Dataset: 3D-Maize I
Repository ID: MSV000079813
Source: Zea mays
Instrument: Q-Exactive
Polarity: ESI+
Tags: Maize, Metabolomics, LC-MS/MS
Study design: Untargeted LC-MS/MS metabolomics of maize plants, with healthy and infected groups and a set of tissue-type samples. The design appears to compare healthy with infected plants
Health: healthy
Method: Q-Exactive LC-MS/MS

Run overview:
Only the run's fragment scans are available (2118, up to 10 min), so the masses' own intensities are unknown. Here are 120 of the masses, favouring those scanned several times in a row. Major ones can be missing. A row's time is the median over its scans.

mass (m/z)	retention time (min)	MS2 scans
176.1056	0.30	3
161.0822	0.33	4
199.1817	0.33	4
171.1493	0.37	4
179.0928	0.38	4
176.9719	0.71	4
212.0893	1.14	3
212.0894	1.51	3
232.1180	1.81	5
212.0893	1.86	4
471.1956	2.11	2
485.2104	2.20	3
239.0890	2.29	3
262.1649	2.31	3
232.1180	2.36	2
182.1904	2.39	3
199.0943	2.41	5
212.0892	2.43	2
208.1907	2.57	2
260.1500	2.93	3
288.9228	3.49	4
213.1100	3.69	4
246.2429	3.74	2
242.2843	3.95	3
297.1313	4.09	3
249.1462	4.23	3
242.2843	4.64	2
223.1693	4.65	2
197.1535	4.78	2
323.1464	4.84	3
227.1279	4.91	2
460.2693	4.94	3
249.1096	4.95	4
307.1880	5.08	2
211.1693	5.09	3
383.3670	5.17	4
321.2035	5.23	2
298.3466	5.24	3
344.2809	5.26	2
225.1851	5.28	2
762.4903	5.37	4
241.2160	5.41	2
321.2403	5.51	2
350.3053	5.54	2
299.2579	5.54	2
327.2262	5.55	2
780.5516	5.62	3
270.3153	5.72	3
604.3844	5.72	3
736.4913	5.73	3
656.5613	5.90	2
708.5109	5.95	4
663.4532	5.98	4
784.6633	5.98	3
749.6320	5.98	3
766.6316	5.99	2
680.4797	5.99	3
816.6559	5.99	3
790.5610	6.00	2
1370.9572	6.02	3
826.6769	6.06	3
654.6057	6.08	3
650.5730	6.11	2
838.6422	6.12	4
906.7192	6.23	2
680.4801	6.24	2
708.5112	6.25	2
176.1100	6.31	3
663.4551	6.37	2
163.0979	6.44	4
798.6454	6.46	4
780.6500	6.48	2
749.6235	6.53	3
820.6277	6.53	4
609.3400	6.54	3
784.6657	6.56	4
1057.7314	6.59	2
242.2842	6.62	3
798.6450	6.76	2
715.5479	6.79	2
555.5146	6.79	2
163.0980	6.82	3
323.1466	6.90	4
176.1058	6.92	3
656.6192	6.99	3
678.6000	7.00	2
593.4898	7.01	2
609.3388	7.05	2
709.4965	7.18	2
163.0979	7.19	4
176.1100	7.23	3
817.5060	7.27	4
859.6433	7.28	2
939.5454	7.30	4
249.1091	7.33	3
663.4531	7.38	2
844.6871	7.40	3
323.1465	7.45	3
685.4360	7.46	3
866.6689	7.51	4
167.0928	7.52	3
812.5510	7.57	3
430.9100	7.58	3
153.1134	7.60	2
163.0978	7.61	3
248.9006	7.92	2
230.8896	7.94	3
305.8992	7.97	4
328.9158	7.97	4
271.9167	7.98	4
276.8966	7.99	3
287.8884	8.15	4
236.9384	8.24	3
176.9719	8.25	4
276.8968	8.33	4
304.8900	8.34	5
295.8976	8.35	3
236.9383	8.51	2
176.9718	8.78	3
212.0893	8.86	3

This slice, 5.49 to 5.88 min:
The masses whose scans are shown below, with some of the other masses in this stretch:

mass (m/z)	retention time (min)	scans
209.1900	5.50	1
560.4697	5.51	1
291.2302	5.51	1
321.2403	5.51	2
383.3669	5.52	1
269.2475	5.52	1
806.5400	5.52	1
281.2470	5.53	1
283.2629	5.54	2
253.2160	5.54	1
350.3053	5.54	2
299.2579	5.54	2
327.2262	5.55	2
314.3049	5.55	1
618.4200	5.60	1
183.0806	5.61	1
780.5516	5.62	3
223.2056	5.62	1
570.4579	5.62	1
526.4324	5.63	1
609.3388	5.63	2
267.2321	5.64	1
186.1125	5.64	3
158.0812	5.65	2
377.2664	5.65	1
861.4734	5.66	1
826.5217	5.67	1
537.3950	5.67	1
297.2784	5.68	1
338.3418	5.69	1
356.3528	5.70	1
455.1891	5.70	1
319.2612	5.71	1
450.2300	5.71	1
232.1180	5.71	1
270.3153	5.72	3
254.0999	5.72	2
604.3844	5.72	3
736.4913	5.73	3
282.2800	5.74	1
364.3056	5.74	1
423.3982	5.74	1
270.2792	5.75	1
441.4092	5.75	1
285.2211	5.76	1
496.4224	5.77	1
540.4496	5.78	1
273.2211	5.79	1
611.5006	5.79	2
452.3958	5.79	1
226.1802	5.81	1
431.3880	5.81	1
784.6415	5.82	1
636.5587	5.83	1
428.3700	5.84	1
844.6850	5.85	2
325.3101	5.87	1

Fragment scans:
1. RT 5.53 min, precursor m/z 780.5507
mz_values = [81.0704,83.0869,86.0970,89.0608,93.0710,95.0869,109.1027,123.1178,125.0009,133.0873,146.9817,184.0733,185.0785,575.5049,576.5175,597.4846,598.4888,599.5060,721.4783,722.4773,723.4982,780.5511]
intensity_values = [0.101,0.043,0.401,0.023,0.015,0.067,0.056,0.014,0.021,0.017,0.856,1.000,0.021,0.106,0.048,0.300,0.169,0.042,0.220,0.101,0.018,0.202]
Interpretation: The ion is C42H80NNaO8P+.
Peaks:
780.5511 C42H80NNaO8P+ (precursor)
722.4773 C38H70NNaO8P+ (loss of C4H10)
721.4783 C39H71NaO8P+ (loss of C3H9N)
576.5175 C40H66NO+
146.9817 C2H5NaO4P+
95.0869 C7H11+
86.0970 C5H12N+
81.0704 C6H9+

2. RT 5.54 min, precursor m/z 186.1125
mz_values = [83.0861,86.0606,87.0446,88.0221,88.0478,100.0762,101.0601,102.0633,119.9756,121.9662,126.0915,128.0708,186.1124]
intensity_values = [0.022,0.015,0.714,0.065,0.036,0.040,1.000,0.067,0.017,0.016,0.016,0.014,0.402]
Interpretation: The ion is C9H16NO3+.
Peaks:
186.1124 C9H16NO3+ (precursor)
101.0601 C5H9O2+ (loss of C4H7NO)
100.0762 C5H10NO+ (loss of C4H6O2)
87.0446 C4H7O2+ (loss of C5H9NO)

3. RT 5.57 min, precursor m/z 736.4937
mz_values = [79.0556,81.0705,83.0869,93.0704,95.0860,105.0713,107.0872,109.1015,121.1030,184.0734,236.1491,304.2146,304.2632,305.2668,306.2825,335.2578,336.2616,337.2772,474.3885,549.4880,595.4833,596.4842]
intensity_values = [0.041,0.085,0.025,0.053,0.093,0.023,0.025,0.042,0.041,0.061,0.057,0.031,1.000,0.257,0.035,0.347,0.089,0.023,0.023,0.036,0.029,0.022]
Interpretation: The ion is C41H71NO8P+. Likely class: Glycerophospholipids.
Peaks:
184.0734 C5H15NO4P+
109.1015 C8H13+
95.0860 C7H11+
93.0704 C7H9+
81.0705 C6H9+

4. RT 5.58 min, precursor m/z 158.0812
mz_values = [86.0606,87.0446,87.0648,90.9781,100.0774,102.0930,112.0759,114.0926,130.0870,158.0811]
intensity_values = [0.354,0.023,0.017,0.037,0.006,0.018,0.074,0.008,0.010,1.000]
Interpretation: The ion is C7H12NO3+.
Peaks:
158.0811 C7H12NO3+ (precursor)
112.0759 C6H10NO+ (loss of CH2O2)
87.0446 C4H7O2+ (loss of C3H5NO)
86.0606 C4H8NO+ (loss of C3H4O2)

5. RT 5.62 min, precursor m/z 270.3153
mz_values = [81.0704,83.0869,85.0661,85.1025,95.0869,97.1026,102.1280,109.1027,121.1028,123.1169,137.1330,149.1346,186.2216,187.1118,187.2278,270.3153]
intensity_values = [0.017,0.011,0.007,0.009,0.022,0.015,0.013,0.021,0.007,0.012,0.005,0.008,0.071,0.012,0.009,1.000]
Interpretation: The ion is C18H40N+. This scan alone may not settle the call.

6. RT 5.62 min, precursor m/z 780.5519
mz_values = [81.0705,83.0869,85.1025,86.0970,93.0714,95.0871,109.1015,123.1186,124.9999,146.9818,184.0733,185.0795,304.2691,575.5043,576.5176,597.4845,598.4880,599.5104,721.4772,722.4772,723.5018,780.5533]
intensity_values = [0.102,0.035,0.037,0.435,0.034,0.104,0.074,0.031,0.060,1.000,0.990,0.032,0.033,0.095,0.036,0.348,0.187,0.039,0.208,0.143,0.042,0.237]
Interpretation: The ion is C42H80NNaO8P+.
Peaks:
780.5533 C42H80NNaO8P+ (precursor)
722.4772 C38H70NNaO8P+ (loss of C4H10)
146.9818 C2H5NaO4P+
109.1015 C8H13+
86.0970 C5H12N+
81.0705 C6H9+

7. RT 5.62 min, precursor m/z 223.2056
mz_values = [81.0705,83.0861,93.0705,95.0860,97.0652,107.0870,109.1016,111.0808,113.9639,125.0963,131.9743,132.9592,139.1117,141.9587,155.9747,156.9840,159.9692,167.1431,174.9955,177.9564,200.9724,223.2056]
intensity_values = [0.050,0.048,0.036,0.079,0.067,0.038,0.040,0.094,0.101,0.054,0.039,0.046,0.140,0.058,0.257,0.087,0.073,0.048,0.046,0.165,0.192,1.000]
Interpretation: Likely formula C15H26O ([M+H]+, ion C15H27O+).

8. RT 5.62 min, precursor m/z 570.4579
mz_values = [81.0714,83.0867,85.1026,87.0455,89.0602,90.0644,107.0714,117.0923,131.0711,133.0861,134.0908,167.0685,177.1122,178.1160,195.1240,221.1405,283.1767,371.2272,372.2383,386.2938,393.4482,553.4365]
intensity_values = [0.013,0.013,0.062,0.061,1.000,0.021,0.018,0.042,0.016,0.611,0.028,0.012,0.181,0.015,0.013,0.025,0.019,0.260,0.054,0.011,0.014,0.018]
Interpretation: Likely formula C29H60O9 ([M+NH4]+, ion C29H64NO9+).
Candidates for C29H60O9 [M+NH4]+, with the chance of each:
CCCCCCCCCCCC(C)OCCOCCOCCOCCOCCOCCOCCOCCO, p=26%
CCCCCCCCCCCCCOCCOCCOCCOCCOCCOCCOCCOCCO, p=14%
CCCCCCCCCCC(CC)OCCOCCOCCOCCOCCOCCOCCOCCO (in silico), p=4%
CCCCCCC(CCCCCC)OCCOCCOCCOCCOCCOCCOCCOCCO (in silico), p=3%
other, p=53%
Peaks:
177.1122 C8H17O4+
133.0861 C6H13O3+
117.0923 C6H13O2+
89.0602 C4H9O2+

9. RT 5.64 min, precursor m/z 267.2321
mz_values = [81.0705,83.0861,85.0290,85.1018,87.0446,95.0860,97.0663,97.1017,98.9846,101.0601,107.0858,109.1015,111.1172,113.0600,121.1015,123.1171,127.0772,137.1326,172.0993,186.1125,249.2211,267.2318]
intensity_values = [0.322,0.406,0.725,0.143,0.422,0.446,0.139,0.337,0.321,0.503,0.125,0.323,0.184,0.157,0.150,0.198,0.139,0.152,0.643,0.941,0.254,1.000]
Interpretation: The ion is C17H31O2+.
Peaks:
267.2318 C17H31O2+ (precursor)
137.1326 C10H17+
123.1171 C9H15+
121.1015 C9H13+
113.0600 C6H9O2+
111.1172 C8H15+
109.1015 C8H13+
107.0858 C8H11+
101.0601 C5H9O2+
97.1017 C7H13+
95.0860 C7H11+
87.0446 C4H7O2+
85.1018 C6H13+
85.0290 C4H5O2+
83.0861 C6H11+
81.0705 C6H9+

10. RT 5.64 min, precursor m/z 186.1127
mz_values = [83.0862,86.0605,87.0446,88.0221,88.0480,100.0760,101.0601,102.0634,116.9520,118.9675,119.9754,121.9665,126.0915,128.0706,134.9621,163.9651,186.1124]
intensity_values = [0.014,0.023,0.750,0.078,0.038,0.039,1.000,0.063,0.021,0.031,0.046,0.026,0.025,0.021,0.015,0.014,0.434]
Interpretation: The ion is C9H16NO3+.
Peaks:
186.1124 C9H16NO3+ (precursor)
101.0601 C5H9O2+ (loss of C4H7NO)
87.0446 C4H7O2+ (loss of C5H9NO)

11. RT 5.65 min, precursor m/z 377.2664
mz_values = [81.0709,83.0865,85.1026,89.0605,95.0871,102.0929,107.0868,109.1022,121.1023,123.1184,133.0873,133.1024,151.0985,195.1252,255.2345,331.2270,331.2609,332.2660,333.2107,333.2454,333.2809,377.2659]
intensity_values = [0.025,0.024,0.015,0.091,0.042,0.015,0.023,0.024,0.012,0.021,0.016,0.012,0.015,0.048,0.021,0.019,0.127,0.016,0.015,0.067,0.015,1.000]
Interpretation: Probably MG 18:2, C21H38O4, as [M+Na]+. Another ion of the same compound would help confirm this.
Peaks:
377.2659 C21H38NaO4+ (precursor)
331.2609 C20H36NaO2+ (loss of CH2O2)
331.2270 C19H32NaO3+ (loss of C2H6O)
133.1024 C10H13+
121.1023 C9H13+
109.1022 C8H13+
107.0868 C8H11+
83.0865 C6H11+
81.0709 C6H9+

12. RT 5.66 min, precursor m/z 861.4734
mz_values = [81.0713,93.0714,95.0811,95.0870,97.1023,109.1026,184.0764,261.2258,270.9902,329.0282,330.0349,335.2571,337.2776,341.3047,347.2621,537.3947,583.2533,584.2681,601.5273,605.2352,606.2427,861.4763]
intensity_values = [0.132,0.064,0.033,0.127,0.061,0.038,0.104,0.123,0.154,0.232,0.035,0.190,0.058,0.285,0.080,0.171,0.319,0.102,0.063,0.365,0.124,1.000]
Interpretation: Low-mass fragments fit 97.1023 C7H13+.

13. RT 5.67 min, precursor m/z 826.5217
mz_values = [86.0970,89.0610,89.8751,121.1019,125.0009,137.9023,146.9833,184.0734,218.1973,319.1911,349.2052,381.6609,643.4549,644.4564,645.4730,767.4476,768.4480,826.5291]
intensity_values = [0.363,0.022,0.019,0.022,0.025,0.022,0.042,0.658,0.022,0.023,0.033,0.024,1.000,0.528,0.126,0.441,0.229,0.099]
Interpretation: Likely formula C42H78NO11P ([M+Na]+, ion C42H78NNaO11P+).
Candidates for C42H78NO11P [M+Na]+, with the chance of each:
CCCCCCCCCCCCCCCC(=O)OCC(COP(=O)([O-])OCC[N+](C)(C)C)OC(=O)CC=CCC1C(O)CC(O)C1C=CC(O)CCCCC, p=15%
CCCCCCCCCCCCCCCC(=O)OC(COC(=O)CC=CCC1C(O)CC(O)C1C=CC(O)CCCCC)COP(=O)([O-])OCC[N+](C)(C)C, p=5%
other, p=80%
Peaks:
826.5291 C42H78NNaO11P+ (precursor)
768.4480 C38H68NNaO11P+ (loss of C4H10)
767.4476 C39H69NaO11P+ (loss of C3H9N)
146.9833 C2H5NaO4P+
86.0970 C5H12N+

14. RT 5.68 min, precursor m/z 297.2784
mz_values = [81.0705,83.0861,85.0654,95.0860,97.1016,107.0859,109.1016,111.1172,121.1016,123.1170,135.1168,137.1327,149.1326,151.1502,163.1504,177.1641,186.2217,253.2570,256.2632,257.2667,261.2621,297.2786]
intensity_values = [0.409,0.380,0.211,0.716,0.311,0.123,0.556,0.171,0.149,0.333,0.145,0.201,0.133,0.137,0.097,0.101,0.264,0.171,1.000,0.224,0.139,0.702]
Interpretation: Likely formula C19H36O2 ([M+H]+, ion C19H37O2+).
Peaks:
297.2786 C19H37O2+ (precursor)
149.1326 C11H17+
137.1327 C10H17+
135.1168 C10H15+
123.1170 C9H15+
121.1016 C9H13+
111.1172 C8H15+
109.1016 C8H13+
107.0859 C8H11+
97.1016 C7H13+
95.0860 C7H11+
85.0654 C5H9O+
83.0861 C6H11+
81.0705 C6H9+

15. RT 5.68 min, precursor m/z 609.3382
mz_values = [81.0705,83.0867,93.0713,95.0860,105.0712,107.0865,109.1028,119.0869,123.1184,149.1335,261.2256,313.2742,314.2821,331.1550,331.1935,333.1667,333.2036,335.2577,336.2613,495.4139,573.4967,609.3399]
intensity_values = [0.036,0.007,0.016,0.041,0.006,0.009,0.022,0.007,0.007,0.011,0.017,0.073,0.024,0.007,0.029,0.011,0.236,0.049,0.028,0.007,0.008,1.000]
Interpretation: Likely Cc1cc(CCC(=O)OCCOCCOCCOC(=O)CCc2cc(C)c(O)c(C(C)(C)C)c2)cc(C(C)(C)C)c1O (C34H50O8, [M+Na]+). Likely class: Benzene and substituted derivatives. Another ion of the same compound would help confirm this.
Peaks:
609.3399 C34H50NaO8+ (precursor)
335.2577 C19H36NaO3+
333.2036 C18H30NaO4+
333.1667 C26H21+
331.1935 C20H27O4+
313.2742 C19H37O3+
149.1335 C11H17+
95.0860 C7H11+
81.0705 C6H9+

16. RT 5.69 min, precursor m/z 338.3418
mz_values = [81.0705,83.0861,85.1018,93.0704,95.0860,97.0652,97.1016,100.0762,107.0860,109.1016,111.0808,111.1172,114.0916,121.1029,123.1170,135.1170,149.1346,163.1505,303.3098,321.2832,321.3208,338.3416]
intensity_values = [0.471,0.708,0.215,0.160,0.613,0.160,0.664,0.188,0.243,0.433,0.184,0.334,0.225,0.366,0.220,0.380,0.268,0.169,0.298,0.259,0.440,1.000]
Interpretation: Likely formula C22H43NO ([M+H]+, ion C22H44NO+).
Peaks:
338.3416 C22H44NO+ (precursor)
135.1170 C10H15+
123.1170 C9H15+
114.0916 C6H12NO+
111.1172 C8H15+
111.0808 C7H11O+
109.1016 C8H13+
107.0860 C8H11+
100.0762 C5H10NO+
97.1016 C7H13+
97.0652 C6H9O+
95.0860 C7H11+
93.0704 C7H9+
85.1018 C6H13+
83.0861 C6H11+
81.0705 C6H9+

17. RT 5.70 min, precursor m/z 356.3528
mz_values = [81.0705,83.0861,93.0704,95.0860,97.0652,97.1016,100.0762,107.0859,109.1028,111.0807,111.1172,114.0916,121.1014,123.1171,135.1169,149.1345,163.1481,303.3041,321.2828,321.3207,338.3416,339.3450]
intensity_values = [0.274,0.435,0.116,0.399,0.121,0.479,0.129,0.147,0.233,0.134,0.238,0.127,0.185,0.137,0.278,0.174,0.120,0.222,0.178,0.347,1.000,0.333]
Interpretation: Likely formula C22H45NO2 ([M+H]+, ion C22H46NO2+). Likely class: Fatty Acyls.
Peaks:
163.1481 C12H19+
135.1169 C10H15+
123.1171 C9H15+
121.1014 C9H13+
114.0916 C6H12NO+
111.1172 C8H15+
111.0807 C7H11O+
107.0859 C8H11+
100.0762 C5H10NO+
97.1016 C7H13+
97.0652 C6H9O+
95.0860 C7H11+
93.0704 C7H9+
83.0861 C6H11+
81.0705 C6H9+

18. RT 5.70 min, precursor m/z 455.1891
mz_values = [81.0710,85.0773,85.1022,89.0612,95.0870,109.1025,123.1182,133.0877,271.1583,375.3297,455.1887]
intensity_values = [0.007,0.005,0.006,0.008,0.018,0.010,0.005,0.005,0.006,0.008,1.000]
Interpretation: Tentatively 1,4,7,14,17,20-hexaoxacyclohexacosane-8,13,21,26-tetrone, O=C1CCCCC(=O)OCCOCCOC(=O)CCCCC(=O)OCCOCCO1 (C20H32O10, [M+Na]+). Another ion of the same compound would help confirm this.
Peaks:
455.1887 C20H32NaO10+ (precursor)
123.1182 C9H15+
109.1025 C8H13+
95.0870 C7H11+
85.1022 C6H13+
81.0710 C6H9+

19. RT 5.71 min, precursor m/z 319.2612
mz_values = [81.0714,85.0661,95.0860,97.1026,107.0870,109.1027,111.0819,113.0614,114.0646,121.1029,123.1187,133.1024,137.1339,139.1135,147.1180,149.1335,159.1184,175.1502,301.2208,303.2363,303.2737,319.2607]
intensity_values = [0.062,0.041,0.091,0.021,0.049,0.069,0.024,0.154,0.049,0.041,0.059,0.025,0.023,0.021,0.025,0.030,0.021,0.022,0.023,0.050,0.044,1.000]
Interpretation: Appears at about the same time as scan 14, and together they fit one molecule, C19H36O2, as [M+H]+ there and [M+Na]+ here. So this ion is probably C19H36NaO2+.

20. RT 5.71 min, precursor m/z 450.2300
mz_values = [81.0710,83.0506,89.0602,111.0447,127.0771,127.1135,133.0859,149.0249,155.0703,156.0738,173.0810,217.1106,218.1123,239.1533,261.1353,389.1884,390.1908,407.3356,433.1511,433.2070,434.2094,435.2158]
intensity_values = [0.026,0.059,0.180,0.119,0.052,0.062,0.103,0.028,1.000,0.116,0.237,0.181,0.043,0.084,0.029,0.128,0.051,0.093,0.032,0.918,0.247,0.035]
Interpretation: Likely 1,4,7,14,17,20-hexaoxacyclohexacosane-8,13,21,26-tetrone, O=C1CCCCC(=O)OCCOCCOC(=O)CCCCC(=O)OCCOCCO1 (C20H32O10, [M+NH4]+).
Candidates for C20H32O10 [M+NH4]+, with the chance of each:
1,4,7,14,17,20-hexaoxacyclohexacosane-8,13,21,26-tetrone, O=C1CCCCC(=O)OCCOCCOC(=O)CCCCC(=O)OCCOCCO1, p=72%
other, p=28%
Peaks:
433.2070 C20H33O10+ (loss of NH3)
217.1106 C13H15NO2+•
173.0810 C8H13O4+
155.0703 C8H11O3+
133.0859 C6H13O3+
111.0447 C6H7O2+
89.0602 C4H9O2+

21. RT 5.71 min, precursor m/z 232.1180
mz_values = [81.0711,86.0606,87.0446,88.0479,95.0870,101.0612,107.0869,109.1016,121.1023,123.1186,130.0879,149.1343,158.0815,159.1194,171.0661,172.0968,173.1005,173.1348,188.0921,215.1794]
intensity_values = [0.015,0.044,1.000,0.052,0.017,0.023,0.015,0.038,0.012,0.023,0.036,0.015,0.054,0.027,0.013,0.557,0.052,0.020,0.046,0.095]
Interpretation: Tentatively 2-[acetyl(2-acetyloxyethyl)amino]ethyl acetate, CC(=O)OCCN(CCOC(C)=O)C(C)=O (C10H17NO5, [M+H]+).
Candidates for C10H17NO5 [M+H]+, with the chance of each:
2-[acetyl(2-acetyloxyethyl)amino]ethyl acetate, CC(=O)OCCN(CCOC(C)=O)C(C)=O, p=51%
other, p=49%
Peaks:
188.0921 C8H14NO4+ (loss of C2H4O)
172.0968 C8H14NO3+ (loss of C2H4O2)
158.0815 C7H12NO3+ (loss of C3H6O2)
87.0446 C4H7O2+
86.0606 C4H8NO+

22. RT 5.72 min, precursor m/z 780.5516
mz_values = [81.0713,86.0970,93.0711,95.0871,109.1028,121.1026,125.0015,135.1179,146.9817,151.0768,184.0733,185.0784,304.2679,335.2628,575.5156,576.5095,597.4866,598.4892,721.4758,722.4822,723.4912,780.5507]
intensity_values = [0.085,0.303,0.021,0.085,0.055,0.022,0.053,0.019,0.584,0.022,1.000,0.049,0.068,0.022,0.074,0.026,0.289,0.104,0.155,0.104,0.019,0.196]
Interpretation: The ion is C42H80NNaO8P+.
Peaks:
780.5507 C42H80NNaO8P+ (precursor)
146.9817 C2H5NaO4P+
86.0970 C5H12N+

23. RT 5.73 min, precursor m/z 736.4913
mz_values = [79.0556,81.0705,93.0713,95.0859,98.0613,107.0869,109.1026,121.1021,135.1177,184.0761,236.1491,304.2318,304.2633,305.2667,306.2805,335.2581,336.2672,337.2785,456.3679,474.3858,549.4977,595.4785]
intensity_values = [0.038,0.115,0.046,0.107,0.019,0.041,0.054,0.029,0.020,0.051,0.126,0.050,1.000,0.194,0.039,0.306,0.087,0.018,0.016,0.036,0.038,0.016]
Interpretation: The ion is C41H71NO8P+.
Peaks:
336.2672 C17H39NO3P+
335.2581 C21H35O3+
184.0761 C12H10NO+
109.1026 C8H13+
107.0869 C8H11+
95.0859 C7H11+
93.0713 C7H9+
81.0705 C6H9+

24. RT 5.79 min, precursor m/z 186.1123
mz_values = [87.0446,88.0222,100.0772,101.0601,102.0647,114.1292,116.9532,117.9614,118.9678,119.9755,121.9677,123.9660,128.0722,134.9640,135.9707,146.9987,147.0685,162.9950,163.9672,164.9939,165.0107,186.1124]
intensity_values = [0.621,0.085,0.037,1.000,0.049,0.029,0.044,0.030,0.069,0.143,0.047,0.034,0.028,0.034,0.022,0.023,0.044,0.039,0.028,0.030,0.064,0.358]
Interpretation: The ion is C9H16NO3+. This scan alone may not settle the call.
Peaks:
186.1124 C9H16NO3+ (precursor)
101.0601 C5H9O2+ (loss of C4H7NO)
87.0446 C4H7O2+ (loss of C5H9NO)

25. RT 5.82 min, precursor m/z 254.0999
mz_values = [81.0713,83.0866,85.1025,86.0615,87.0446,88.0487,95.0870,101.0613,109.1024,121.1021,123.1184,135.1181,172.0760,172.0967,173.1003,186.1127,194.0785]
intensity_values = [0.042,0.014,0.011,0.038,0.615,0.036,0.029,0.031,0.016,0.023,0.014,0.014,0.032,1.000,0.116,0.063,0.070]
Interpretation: Likely formula C10H17NO5 ([M+Na]+, ion C10H17NNaO5+). Likely class: Carboxylic acids and derivatives. Another ion of the same compound would help confirm this.
Peaks:
186.1127 C9H16NO3+ (loss of CHNaO2)
172.0967 C8H14NO3+ (loss of C2H3NaO2)
87.0446 C4H7O2+

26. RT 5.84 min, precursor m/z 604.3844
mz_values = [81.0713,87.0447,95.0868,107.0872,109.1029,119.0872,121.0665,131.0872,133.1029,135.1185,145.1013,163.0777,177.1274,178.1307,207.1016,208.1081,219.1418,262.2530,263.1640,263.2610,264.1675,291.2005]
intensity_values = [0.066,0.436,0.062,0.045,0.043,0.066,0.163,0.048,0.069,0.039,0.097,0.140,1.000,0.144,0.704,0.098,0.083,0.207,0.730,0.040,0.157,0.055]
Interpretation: Low-mass fragments fit 145.1013 C11H13+, 87.0447 C4H7O2+.

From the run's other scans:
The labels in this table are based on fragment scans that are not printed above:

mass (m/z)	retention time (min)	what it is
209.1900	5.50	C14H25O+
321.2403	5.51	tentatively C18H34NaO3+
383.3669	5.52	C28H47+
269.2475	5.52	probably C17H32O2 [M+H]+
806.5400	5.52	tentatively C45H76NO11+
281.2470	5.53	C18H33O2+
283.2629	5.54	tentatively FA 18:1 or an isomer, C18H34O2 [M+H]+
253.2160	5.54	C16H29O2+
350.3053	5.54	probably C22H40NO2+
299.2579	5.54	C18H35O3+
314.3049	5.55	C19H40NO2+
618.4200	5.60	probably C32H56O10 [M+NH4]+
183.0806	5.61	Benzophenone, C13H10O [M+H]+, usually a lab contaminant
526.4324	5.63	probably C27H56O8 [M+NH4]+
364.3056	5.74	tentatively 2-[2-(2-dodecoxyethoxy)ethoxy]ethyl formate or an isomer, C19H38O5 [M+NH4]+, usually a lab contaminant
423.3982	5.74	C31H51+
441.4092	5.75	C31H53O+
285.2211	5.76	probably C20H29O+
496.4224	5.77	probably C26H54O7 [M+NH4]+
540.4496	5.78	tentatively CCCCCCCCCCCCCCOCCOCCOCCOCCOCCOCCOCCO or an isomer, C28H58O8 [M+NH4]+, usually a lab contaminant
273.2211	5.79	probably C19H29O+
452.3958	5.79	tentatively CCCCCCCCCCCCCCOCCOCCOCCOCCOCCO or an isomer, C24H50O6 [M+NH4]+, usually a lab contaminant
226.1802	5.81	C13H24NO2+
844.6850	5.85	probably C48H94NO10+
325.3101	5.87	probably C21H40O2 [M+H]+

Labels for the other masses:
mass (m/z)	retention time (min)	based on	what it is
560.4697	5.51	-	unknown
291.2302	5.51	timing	probably [M+Na]+ of the molecule that gives 269.2475 (C17H32O2)
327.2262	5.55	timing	probably [M+2Na-H]+ of the molecule that gives 283.2629 (tentatively FA 18:1 or an isomer)
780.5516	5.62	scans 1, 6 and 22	C42H80NNaO8P+
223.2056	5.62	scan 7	probably C15H26O [M+H]+
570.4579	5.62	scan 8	probably C29H60O9 [M+NH4]+
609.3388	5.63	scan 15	likely Cc1cc(CCC(=O)OCCOCCOCCOC(=O)CCc2cc(C)c(O)c(C(C)(C)C)c2)cc(C(C)(C)C)c1O, C34H50O8 [M+Na]+, usually a lab contaminant
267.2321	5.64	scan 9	C17H31O2+
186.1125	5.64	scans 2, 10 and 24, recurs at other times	C9H16NO3+ (perhaps background, or a peak's tail)
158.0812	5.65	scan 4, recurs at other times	C7H12NO3+ (perhaps background, or a peak's tail)
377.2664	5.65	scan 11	likely MG 18:2, C21H38O4 [M+Na]+
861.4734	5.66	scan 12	unknown
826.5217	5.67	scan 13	probably C42H78NO11P [M+Na]+
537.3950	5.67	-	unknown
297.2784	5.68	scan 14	probably C19H36O2 [M+H]+
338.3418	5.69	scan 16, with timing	probably [M+H-H2O]+ of the molecule that gives 356.3528 (C22H45NO2)
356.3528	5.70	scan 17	probably C22H45NO2 [M+H]+
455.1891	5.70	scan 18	tentatively 1,4,7,14,17,20-hexaoxacyclohexacosane-8,13,21,26-tetrone, C20H32O10 [M+Na]+, usually a lab contaminant
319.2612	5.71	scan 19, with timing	probably [M+Na]+ of the molecule that gives 297.2784 (C19H36O2)
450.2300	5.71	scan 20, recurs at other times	likely 1,4,7,14,17,20-hexaoxacyclohexacosane-8,13,21,26-tetrone, C20H32O10 [M+NH4]+, usually a lab contaminant (perhaps background, or a peak's tail)
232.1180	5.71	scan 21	tentatively 2-[acetyl(2-acetyloxyethyl)amino]ethyl acetate, C10H17NO5 [M+H]+, usually a lab contaminant
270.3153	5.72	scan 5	probably C18H40N+
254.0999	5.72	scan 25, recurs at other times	probably C10H17NO5 [M+Na]+ (perhaps background, or a peak's tail)
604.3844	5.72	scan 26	unknown
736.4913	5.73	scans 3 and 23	C41H71NO8P+
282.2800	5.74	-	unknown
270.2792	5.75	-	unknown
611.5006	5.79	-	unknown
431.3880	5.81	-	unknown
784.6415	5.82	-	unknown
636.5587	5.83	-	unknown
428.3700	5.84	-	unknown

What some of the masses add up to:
- At 5.52 min, 2 masses probably come from one molecule, C17H32O2: 269.2475 [M+H]+ and 291.2302 [M+Na]+.
- At 5.54 min, 2 masses probably come from one molecule, tentatively FA 18:1 or an isomer (C18H34O2): 283.2629 [M+H]+ and 327.2262 [M+2Na-H]+.
- At 5.68 min, 2 masses probably come from one molecule, C19H36O2: 297.2784 [M+H]+ and 319.2612 [M+Na]+.
- At 5.70 min, 2 masses probably come from one molecule, C22H45NO2: 356.3528 [M+H]+ and 338.3418 [M+H-H2O]+.